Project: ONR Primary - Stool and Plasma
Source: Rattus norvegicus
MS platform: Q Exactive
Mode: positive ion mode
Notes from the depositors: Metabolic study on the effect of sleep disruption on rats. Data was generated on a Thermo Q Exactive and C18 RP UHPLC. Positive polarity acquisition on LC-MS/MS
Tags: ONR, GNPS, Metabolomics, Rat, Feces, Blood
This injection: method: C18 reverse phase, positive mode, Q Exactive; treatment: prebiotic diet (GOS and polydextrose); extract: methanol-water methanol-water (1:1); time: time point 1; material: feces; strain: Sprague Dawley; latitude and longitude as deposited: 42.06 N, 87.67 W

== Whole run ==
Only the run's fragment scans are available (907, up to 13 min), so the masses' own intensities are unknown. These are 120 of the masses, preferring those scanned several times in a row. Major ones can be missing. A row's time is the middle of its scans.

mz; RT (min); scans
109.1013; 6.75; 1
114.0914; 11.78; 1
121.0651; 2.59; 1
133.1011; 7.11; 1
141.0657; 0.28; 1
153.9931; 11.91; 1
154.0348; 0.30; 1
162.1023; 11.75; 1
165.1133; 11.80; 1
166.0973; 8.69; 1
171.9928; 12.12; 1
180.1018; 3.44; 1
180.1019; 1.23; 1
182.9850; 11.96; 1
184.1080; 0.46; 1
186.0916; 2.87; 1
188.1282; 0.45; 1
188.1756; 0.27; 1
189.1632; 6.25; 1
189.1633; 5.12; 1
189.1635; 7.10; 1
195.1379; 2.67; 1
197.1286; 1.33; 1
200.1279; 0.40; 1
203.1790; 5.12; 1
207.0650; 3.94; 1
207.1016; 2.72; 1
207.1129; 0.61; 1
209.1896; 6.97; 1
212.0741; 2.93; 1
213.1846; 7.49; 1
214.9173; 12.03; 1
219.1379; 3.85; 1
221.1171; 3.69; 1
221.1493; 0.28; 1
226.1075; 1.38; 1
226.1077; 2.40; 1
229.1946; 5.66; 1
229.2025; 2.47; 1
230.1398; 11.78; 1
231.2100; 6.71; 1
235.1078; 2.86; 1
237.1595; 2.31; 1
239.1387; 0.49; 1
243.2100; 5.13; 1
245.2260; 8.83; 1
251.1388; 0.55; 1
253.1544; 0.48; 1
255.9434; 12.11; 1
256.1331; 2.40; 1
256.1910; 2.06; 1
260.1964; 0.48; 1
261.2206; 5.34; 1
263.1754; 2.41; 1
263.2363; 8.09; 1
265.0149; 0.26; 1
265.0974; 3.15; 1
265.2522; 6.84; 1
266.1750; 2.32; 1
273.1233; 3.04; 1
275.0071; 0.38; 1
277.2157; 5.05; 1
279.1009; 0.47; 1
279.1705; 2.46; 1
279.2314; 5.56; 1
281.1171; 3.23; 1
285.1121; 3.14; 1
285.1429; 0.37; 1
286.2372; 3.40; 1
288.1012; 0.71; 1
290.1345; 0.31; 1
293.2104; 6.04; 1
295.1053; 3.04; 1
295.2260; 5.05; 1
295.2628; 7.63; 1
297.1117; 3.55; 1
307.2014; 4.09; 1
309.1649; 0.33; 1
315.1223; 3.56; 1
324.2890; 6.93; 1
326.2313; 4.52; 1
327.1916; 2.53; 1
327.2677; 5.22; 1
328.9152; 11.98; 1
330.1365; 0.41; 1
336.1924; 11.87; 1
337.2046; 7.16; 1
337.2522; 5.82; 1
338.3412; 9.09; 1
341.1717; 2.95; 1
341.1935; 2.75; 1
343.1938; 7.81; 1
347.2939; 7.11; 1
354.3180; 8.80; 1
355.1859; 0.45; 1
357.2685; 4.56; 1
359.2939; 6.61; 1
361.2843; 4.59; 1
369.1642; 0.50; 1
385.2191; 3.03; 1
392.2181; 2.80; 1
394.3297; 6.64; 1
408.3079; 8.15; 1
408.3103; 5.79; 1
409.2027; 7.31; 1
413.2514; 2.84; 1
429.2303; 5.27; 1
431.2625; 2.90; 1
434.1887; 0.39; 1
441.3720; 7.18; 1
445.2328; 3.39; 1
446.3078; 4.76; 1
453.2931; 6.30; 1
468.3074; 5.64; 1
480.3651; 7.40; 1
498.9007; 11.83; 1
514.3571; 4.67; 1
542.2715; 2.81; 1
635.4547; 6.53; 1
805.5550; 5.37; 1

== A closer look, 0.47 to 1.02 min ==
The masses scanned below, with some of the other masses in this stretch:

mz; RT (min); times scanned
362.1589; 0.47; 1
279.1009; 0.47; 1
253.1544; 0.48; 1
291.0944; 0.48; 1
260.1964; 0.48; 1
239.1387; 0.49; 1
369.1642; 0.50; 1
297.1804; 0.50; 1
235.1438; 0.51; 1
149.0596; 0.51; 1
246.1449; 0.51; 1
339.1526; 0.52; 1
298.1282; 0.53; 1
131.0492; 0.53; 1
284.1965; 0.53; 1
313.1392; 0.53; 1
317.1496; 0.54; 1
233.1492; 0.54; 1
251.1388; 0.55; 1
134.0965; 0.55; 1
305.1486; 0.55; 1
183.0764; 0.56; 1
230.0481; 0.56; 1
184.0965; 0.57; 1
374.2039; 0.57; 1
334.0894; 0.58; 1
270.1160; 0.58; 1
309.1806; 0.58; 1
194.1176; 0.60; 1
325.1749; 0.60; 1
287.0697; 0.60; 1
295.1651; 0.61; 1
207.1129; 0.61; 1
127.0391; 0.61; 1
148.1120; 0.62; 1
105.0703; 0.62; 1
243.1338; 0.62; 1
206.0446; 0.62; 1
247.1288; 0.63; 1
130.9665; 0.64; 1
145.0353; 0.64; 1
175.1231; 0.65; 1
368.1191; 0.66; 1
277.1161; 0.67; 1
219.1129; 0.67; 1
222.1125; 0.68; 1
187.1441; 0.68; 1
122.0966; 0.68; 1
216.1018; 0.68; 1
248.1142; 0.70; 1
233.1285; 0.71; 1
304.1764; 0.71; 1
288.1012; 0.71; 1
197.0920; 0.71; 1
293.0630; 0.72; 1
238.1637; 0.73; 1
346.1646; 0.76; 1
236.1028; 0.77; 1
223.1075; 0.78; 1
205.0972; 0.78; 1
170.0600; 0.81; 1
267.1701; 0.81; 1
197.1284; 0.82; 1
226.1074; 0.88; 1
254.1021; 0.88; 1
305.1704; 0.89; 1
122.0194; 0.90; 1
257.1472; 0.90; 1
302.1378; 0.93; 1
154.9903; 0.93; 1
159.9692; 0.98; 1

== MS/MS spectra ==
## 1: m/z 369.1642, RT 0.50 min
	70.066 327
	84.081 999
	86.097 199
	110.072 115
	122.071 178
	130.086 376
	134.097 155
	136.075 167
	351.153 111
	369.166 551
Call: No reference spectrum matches. Candidate ion formulas, none certain: C11H26N6O6P+, score 0.22. By mass alone: 134.097 C9H12N+, 130.086 C6H12NO2+, 122.071 C6H8N3+, 110.072 C5H8N3+, 86.097 C5H12N+, 84.081 C5H10N+, 70.066 C4H8N+. Commonly read as 86.097 (leucine or isoleucine immonium), 84.081 (lysine or pipecolate immonium), 70.066 (proline immonium), though other structures fit.

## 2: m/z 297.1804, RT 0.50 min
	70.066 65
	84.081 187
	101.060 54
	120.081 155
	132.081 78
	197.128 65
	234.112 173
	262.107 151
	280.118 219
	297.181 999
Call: Best ion formula, uncertain: C15H25N2O4+. This spectrum alone may not be enough to confirm it.
Peaks:
  70.066 C4H8N+
  84.081 C5H10N+
  101.060 C5H9O2+
  120.081 C8H10N+
  132.081 C9H10N+
  197.128 C10H17N2O2+
  234.112 C13H16NO3+
  297.181 precursor

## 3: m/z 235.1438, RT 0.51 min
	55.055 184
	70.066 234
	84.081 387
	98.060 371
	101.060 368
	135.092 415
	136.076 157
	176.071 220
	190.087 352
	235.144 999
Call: Best ion formula, uncertain: C13H19N2O2+. Another ion of the same compound would help confirm this.
Peaks:
  55.055 C4H7+
  70.066 C4H8N+
  84.081 C5H10N+
  98.060 C5H8NO+
  101.060 C5H9O2+
  135.092 C8H11N2+
  136.076 C8H10NO+ (loss of C5H9NO)
  176.071 C10H10NO2+ (loss of C3H9N)
  190.087 C11H12NO2+ (loss of C2H7N)
  235.144 precursor

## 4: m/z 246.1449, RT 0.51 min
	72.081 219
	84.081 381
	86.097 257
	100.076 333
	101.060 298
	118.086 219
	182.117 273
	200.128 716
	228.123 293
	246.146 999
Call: Likely formula C10H19N3O4 ([M+H]+, ion C10H20N3O4+).
Peaks:
  72.081 C4H10N+
  84.081 C5H10N+
  86.097 C5H12N+
  100.076 C5H10NO+
  101.060 C5H9O2+
  118.086 C5H12NO2+
  246.146 precursor

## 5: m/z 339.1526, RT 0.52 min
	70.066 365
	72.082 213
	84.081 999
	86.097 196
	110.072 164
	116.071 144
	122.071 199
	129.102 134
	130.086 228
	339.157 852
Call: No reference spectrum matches. No confident formula. By mass alone: 130.086 C6H12NO2+, 129.102 C6H13N2O+, 122.071 C6H8N3+, 116.071 C5H10NO2+, 110.072 C5H8N3+, 86.097 C5H12N+, 84.081 C5H10N+, 70.066 C4H8N+. Commonly read as 110.072 (histidine immonium), 86.097 (leucine or isoleucine immonium), 84.081 (lysine or pipecolate immonium), though other structures fit.

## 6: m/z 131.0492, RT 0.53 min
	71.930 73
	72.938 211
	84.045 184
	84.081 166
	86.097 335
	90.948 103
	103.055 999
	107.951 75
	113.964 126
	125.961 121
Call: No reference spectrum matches. No confident formula. Mass differences fit CO to 103.055. By mass alone: 103.055 C8H7+, 84.081 C5H10N+. Commonly read as 84.081 (lysine or pipecolate immonium), though other structures fit.

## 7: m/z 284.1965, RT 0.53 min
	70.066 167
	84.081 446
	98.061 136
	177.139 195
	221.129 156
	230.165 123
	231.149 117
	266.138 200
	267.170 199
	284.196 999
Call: Best ion formula, uncertain: C14H26N3O3+. This scan alone may not settle the call.
Peaks:
  70.066 C4H8N+
  84.081 C5H10N+
  98.061 C5H8NO+
  177.139 C11H17N2+
  221.129 C12H17N2O2+
  230.165 C14H20N3+ (loss of 3 H2O)
  231.149 C14H19N2O+ (loss of 2 H2O + NH3)
  267.170 C14H23N2O3+ (loss of NH3)
  284.196 precursor

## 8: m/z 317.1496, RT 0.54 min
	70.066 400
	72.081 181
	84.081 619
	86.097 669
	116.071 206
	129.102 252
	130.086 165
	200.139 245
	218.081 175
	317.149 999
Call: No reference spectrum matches. Candidate ion formulas, none certain: C17H21N2O4+, score 0.26. By mass alone: 130.086 C6H12NO2+, 129.102 C6H13N2O+, 116.071 C5H10NO2+, 86.097 C5H12N+, 84.081 C5H10N+, 72.081 C4H10N+, 70.066 C4H8N+. Commonly read as 86.097 (leucine or isoleucine immonium), 84.081 (lysine or pipecolate immonium), 70.066 (proline immonium), though other structures fit.

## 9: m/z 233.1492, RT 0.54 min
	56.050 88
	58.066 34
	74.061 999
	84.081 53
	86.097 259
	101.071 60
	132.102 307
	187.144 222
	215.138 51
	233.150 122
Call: Likely formula C10H20N2O4 ([M+H]+, ion C10H21N2O4+). Class: Carboxylic acids and derivatives.
Peaks:
  56.050 C3H6N+
  74.061 C3H8NO+
  84.081 C5H10N+
  86.097 C5H12N+
  101.071 C4H9N2O+
  132.102 C6H14NO2+
  187.144 C9H19N2O2+ (loss of CH2O2)
  233.150 precursor

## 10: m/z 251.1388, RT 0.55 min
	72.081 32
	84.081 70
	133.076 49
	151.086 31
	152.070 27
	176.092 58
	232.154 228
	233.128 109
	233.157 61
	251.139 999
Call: Ion formula C13H19N2O3+; adduct and structure open. This scan alone may not settle the call.
Peaks:
  72.081 C4H10N+
  84.081 C5H10N+
  133.076 C8H9N2+
  151.086 C8H11N2O+
  152.070 C8H10NO2+ (loss of C5H9NO)
  233.128 C13H17N2O2+ (loss of H2O)
  251.139 precursor

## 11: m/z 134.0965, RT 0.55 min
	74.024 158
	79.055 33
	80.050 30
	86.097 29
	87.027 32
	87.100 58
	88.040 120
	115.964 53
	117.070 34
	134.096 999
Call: Best ion formula, uncertain: C9H12N+. This spectrum alone may not be enough to confirm it.

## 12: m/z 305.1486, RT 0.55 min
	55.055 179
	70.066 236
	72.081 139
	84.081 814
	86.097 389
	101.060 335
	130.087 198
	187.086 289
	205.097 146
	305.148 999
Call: Best ion formula, uncertain: C16H21N2O4+. Another ion of the same compound would help confirm this.
Peaks:
  55.055 C4H7+
  70.066 C4H8N+
  72.081 C4H10N+
  84.081 C5H10N+
  86.097 C5H12N+
  101.060 C5H9O2+
  130.087 C6H12NO2+
  187.086 C11H11N2O+
  205.097 C11H13N2O2+
  305.148 precursor

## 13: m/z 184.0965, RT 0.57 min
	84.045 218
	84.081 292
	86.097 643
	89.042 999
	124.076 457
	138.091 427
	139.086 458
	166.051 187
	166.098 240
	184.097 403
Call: Best ion formula, uncertain: C9H14NO3+.
Peaks:
  84.045 C4H6NO+
  84.081 C5H10N+
  86.097 C5H12N+ (loss of C4H2O3)
  124.076 C7H10NO+ (loss of C2H4O2)
  138.091 C8H12NO+ (loss of CH2O2)
  184.097 precursor

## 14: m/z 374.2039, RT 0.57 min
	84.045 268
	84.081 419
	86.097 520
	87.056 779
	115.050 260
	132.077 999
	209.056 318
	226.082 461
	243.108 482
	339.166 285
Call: [M+H]+ of C15H27N5O6; a weak lead is Asn-Gln-Ile, CCC(C)C(NC(=O)C(CCC(N)=O)NC(=O)C(N)CC(N)=O)C(=O)O or something close to it. Class: Polypeptides.
Peaks:
  84.045 C4H6NO+
  84.081 C5H10N+
  86.097 C5H12N+
  87.056 C3H7N2O+
  115.050 C4H7N2O2+
  132.077 C4H10N3O2+
  226.082 C9H12N3O4+
  243.108 C9H15N4O4+
  339.166 C15H23N4O5+ (loss of H2O + NH3)
Candidates for C15H27N5O6 [M+H]+, with the chance of each:
  0.20 Asn-Gln-Ile, CCC(C)C(NC(=O)C(CCC(N)=O)NC(=O)C(N)CC(N)=O)C(=O)O
  0.11 Asn-Gln-Leu, CC(C)CC(NC(=O)C(CCC(N)=O)NC(=O)C(N)CC(N)=O)C(=O)O
  0.69 other

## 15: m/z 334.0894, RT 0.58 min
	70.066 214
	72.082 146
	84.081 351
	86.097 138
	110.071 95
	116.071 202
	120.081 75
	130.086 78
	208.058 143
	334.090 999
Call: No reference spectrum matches. No confident formula. By mass alone: 130.086 C6H12NO2+, 120.081 C8H10N+, 116.071 C5H10NO2+, 110.071 C5H8N3+, 86.097 C5H12N+, 84.081 C5H10N+, 72.082 C4H10N+, 70.066 C4H8N+. Commonly read as 120.081 (phenylalanine immonium), 110.071 (histidine immonium), 86.097 (leucine or isoleucine immonium), though other structures fit.

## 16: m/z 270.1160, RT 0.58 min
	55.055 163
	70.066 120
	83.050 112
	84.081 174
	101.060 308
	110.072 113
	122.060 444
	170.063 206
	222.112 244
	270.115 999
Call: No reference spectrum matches. Candidate ion formulas, none certain: C13H20NO3S+, score 0.50. Mass differences fit CH4S to 222.112. By mass alone: 122.060 C7H8NO+, 101.060 C5H9O2+, 84.081 C5H10N+, 83.050 C5H7O+, 70.066 C4H8N+. Commonly read as 84.081 (lysine or pipecolate immonium), 70.066 (proline immonium), though other structures fit.

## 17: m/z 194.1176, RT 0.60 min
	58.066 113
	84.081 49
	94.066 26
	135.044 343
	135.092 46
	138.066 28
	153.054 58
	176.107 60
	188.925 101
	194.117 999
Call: Likely formula C11H15NO2 ([M+H]+, ion C11H16NO2+).
Peaks:
  58.066 C3H8N+
  84.081 C5H10N+
  94.066 C6H8N+
  135.044 C8H7O2+ (loss of C3H9N)
  176.107 C11H14NO+ (loss of H2O)
  194.117 precursor

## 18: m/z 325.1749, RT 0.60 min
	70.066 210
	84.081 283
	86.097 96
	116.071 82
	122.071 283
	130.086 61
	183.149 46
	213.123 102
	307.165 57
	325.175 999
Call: Best ion formula, uncertain: C16H25N2O5+. Another ion of the same compound would help confirm this.
Peaks:
  70.066 C4H8N+
  84.081 C5H10N+
  86.097 C5H12N+
  116.071 C5H10NO2+
  130.086 C6H12NO2+
  183.149 C10H19N2O+
  307.165 C16H23N2O4+ (loss of H2O)
  325.175 precursor

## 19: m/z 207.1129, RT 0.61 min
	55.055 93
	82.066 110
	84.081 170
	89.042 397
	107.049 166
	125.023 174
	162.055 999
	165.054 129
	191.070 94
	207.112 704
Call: Best ion formula, uncertain: C11H15N2O2+. This scan alone may not settle the call.
Peaks:
  55.055 C4H7+
  82.066 C5H8N+
  84.081 C5H10N+
  107.049 C7H7O+
  162.055 C9H8NO2+ (loss of C2H7N)
  207.112 precursor

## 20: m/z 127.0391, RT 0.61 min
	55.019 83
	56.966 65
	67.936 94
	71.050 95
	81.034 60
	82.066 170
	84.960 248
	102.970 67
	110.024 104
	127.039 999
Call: Best ion formula, uncertain: C6H7O3+.

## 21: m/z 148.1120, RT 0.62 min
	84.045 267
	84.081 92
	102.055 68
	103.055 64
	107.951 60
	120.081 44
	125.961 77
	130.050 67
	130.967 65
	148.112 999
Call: Ion formula C10H14N+; adduct and structure open. May be an in-source fragment.

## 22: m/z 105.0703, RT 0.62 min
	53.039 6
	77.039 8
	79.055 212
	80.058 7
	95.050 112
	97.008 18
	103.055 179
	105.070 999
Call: Ion formula C8H9+; adduct and structure open.

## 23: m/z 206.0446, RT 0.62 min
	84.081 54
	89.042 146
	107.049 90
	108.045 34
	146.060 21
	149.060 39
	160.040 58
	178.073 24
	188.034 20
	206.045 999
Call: Likely formula C10H7NO4 ([M+H]+, ion C10H8NO4+).

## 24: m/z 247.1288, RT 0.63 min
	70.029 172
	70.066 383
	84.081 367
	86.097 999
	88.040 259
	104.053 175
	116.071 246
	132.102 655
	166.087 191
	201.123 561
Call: Likely formula C10H18N2O5 ([M+H]+, ion C10H19N2O5+). Class: Carboxylic acids and derivatives.
Peaks:
  70.029 C3H4NO+
  70.066 C4H8N+
  84.081 C5H10N+
  86.097 C5H12N+
  88.040 C3H6NO2+
  116.071 C5H10NO2+
  132.102 C6H14NO2+
  166.087 C9H12NO2+
  201.123 C9H17N2O3+ (loss of CH2O2)

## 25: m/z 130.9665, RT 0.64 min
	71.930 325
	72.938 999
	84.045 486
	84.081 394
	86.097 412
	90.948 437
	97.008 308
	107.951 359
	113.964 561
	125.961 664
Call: Likely inorganic or metal-containing ion.

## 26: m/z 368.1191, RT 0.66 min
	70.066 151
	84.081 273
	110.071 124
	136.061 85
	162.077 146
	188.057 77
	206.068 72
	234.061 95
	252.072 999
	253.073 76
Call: Likely formula C14H17N5O7 ([M+H]+, ion C14H18N5O7+).

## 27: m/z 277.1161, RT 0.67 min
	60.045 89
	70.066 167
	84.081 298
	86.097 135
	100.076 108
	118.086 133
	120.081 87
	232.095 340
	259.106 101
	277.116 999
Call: Likely formula C12H18N2O4 ([M+Na]+, ion C12H18N2NaO4+). Class: Carboxylic acids and derivatives. This scan alone may not settle the call.
Peaks:
  60.045 C2H6NO+
  70.066 C4H8N+
  84.081 C5H10N+
  86.097 C5H12N+
  100.076 C5H10NO+
  118.086 C5H12NO2+
  120.081 C8H10N+
  232.095 C11H15NNaO3+ (loss of CH3NO)
  259.106 C12H16N2NaO3+ (loss of H2O)
  277.116 precursor

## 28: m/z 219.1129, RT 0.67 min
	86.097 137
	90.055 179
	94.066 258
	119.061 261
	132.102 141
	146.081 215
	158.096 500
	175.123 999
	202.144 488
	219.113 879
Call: Likely formula C12H14N2O2 ([M+H]+, ion C12H15N2O2+).
Peaks:
  90.055 C3H8NO2+
  94.066 C6H8N+
  119.061 C7H7N2+
  158.096 C11H12N+ (loss of CH3NO2)
  175.123 C11H15N2+ (loss of CO2)
  219.113 precursor

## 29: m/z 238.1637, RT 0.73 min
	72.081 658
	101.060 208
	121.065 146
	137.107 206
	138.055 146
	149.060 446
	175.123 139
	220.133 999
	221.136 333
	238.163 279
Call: Ion formula C13H21N2O2+; adduct and structure open. The selected precursor is its M+1 isotope peak.

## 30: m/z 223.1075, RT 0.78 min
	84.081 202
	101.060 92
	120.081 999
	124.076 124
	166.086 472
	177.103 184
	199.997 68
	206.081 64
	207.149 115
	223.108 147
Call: Likely Glycyl-phenylalanine, NCC(=O)NC(Cc1ccccc1)C(=O)O or a close isomer (C11H14N2O3, [M+H]+). Class: Carboxylic acids and derivatives.
Peaks:
  84.081 C5H10N+
  101.060 C5H9O2+
  120.081 C8H10N+
  124.076 C7H10NO+ (loss of C4H5NO2)
  166.086 C9H12NO2+ (loss of C2H3NO)
  177.103 C10H13N2O+ (loss of CH2O2)
  206.081 C11H12NO3+ (loss of NH3)
  223.108 precursor

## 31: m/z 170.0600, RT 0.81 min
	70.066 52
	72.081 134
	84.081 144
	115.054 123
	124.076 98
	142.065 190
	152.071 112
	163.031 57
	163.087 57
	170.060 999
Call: Ion formula C11H8NO+; adduct and structure open. This scan alone may not settle the call.

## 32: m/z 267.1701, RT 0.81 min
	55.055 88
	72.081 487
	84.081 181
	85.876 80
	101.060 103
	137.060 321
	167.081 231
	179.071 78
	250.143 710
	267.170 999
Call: Tentatively COc1cc(CCC(=O)NCCCCN)ccc1O (C14H22N2O3, [M+H]+). Class: Phenols.
Peaks:
  55.055 C4H7+
  72.081 C4H10N+
  84.081 C5H10N+
  101.060 C5H9O2+
  137.060 C8H9O2+
  167.081 C8H11N2O2+
  179.071 C10H11O3+ (loss of C4H12N2)
  250.143 C14H20NO3+ (loss of NH3)
  267.170 precursor
Candidates for C14H22N2O3 [M+H]+, with the chance of each:
  0.60 COc1cc(CCC(=O)NCCCCN)ccc1O
  0.40 other

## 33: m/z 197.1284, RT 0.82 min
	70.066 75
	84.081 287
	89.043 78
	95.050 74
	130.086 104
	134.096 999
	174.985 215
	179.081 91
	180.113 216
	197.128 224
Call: Tentatively alpha-Amino-1H-pyrrole-1-hexanoic acid, NC(CCCCn1cccc1)C(=O)O (C10H16N2O2, [M+H]+). Class: Carboxylic acids and derivatives.
Peaks:
  70.066 C4H8N+
  84.081 C5H10N+
  95.050 C6H7O+
  130.086 C6H12NO2+ (loss of C4H5N)
  134.096 C9H12N+ (loss of CH5NO2)
  197.128 precursor
Candidates for C10H16N2O2 [M+H]+, with the chance of each:
  0.68 alpha-Amino-1H-pyrrole-1-hexanoic acid, NC(CCCCn1cccc1)C(=O)O
  0.32 other

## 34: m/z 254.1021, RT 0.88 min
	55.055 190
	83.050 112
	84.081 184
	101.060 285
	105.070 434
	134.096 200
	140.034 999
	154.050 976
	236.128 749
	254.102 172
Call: Likely formula C12H15NO5 ([M+H]+, ion C12H16NO5+).
Peaks:
  55.055 C4H7+
  83.050 C5H7O+
  84.081 C5H10N+
  101.060 C5H9O2+
  105.070 C8H9+
  134.096 C9H12N+
  140.034 C6H6NO3+
  154.050 C7H8NO3+
  254.102 precursor

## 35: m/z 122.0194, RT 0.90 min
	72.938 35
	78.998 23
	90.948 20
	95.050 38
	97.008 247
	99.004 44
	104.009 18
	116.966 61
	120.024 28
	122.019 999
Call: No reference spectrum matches. No confident formula.

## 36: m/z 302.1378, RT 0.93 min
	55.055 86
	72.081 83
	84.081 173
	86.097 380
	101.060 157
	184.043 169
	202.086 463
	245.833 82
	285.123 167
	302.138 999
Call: Best ion formula, uncertain: C17H20NO4+. This spectrum alone may not be enough to confirm it.
Peaks:
  55.055 C4H7+
  72.081 C4H10N+
  84.081 C5H10N+
  86.097 C5H12N+
  101.060 C5H9O2+
  202.086 C12H12NO2+
  302.138 precursor

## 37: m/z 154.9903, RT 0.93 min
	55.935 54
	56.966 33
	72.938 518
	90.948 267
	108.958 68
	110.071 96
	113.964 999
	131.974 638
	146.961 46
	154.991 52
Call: Likely inorganic or metal-containing ion.

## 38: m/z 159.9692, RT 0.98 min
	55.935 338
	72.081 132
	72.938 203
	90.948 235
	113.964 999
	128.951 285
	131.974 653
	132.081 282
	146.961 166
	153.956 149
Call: Likely inorganic or metal-containing ion.

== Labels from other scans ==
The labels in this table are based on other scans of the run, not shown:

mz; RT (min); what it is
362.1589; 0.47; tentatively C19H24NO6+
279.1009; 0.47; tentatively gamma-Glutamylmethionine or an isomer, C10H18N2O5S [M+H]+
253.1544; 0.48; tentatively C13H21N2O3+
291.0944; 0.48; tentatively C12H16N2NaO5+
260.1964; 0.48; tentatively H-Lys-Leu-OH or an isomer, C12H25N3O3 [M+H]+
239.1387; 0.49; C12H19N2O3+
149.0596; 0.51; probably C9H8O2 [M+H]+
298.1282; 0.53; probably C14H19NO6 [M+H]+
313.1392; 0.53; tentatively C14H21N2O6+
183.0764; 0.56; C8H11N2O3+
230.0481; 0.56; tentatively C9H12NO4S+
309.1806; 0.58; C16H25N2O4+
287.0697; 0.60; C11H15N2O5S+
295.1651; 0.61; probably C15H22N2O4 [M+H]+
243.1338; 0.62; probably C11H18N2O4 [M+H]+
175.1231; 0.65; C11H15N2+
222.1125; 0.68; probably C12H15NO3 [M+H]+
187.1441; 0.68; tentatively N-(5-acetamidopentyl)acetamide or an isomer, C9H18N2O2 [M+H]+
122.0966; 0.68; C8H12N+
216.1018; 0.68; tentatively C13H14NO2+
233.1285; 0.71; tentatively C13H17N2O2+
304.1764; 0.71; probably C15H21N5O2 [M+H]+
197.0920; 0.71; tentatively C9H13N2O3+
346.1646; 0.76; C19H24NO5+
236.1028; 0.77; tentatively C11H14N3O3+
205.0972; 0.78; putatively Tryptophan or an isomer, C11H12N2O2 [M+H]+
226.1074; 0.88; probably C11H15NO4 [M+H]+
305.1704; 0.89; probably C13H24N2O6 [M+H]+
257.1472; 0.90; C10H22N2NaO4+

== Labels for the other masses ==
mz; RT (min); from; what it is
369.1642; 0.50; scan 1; not assigned
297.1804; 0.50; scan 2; tentatively C15H25N2O4+
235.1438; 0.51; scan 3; tentatively C13H19N2O2+
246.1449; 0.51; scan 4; probably C10H19N3O4 [M+H]+
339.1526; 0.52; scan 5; not assigned
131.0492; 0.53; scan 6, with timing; probably [M+H-H2O]+ of the molecule that gives 149.0596 (C9H8O2)
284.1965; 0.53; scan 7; tentatively C14H26N3O3+
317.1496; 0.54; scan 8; not assigned
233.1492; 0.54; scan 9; probably C10H20N2O4 [M+H]+
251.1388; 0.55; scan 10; probably C13H19N2O3+
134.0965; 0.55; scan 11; tentatively C9H12N+
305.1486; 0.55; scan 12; tentatively C16H21N2O4+
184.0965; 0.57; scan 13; tentatively C9H14NO3+
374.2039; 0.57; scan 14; tentatively Asn-Gln-Ile or an isomer, C15H27N5O6 [M+H]+
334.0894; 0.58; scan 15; not assigned
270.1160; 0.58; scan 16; not assigned
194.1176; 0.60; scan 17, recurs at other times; probably C11H15NO2 [M+H]+ (perhaps background, or a peak's tail)
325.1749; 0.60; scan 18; tentatively C16H25N2O5+
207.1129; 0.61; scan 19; tentatively C11H15N2O2+
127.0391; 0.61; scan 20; tentatively C6H7O3+
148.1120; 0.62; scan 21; probably C10H14N+
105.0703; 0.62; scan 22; probably C8H9+
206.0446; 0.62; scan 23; probably C10H7NO4 [M+H]+
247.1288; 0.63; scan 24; probably C10H18N2O5 [M+H]+
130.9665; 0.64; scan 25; probably an inorganic or metal-containing ion
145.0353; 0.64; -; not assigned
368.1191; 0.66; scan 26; probably C14H17N5O7 [M+H]+
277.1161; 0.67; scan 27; probably C12H18N2O4 [M+Na]+
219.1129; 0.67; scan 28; probably C12H14N2O2 [M+H]+
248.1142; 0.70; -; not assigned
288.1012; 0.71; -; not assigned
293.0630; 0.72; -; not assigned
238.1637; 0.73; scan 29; perhaps an isotope peak of C13H21N2O2+
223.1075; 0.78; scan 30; likely Glycyl-phenylalanine or an isomer, C11H14N2O3 [M+H]+
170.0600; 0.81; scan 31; probably C11H8NO+
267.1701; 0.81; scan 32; tentatively COc1cc(CCC(=O)NCCCCN)ccc1O, C14H22N2O3 [M+H]+
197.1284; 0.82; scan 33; tentatively alpha-Amino-1H-pyrrole-1-hexanoic acid, C10H16N2O2 [M+H]+
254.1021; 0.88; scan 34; probably C12H15NO5 [M+H]+
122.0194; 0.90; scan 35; not assigned
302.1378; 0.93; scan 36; tentatively C17H20NO4+
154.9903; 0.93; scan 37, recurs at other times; probably an inorganic or metal-containing ion (perhaps background, or a peak's tail)
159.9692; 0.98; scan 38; probably an inorganic or metal-containing ion

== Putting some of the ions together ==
- At 0.51 min, 2 masses probably come from one molecule, C9H8O2: 149.0596 [M+H]+ and 131.0492 [M+H-H2O]+.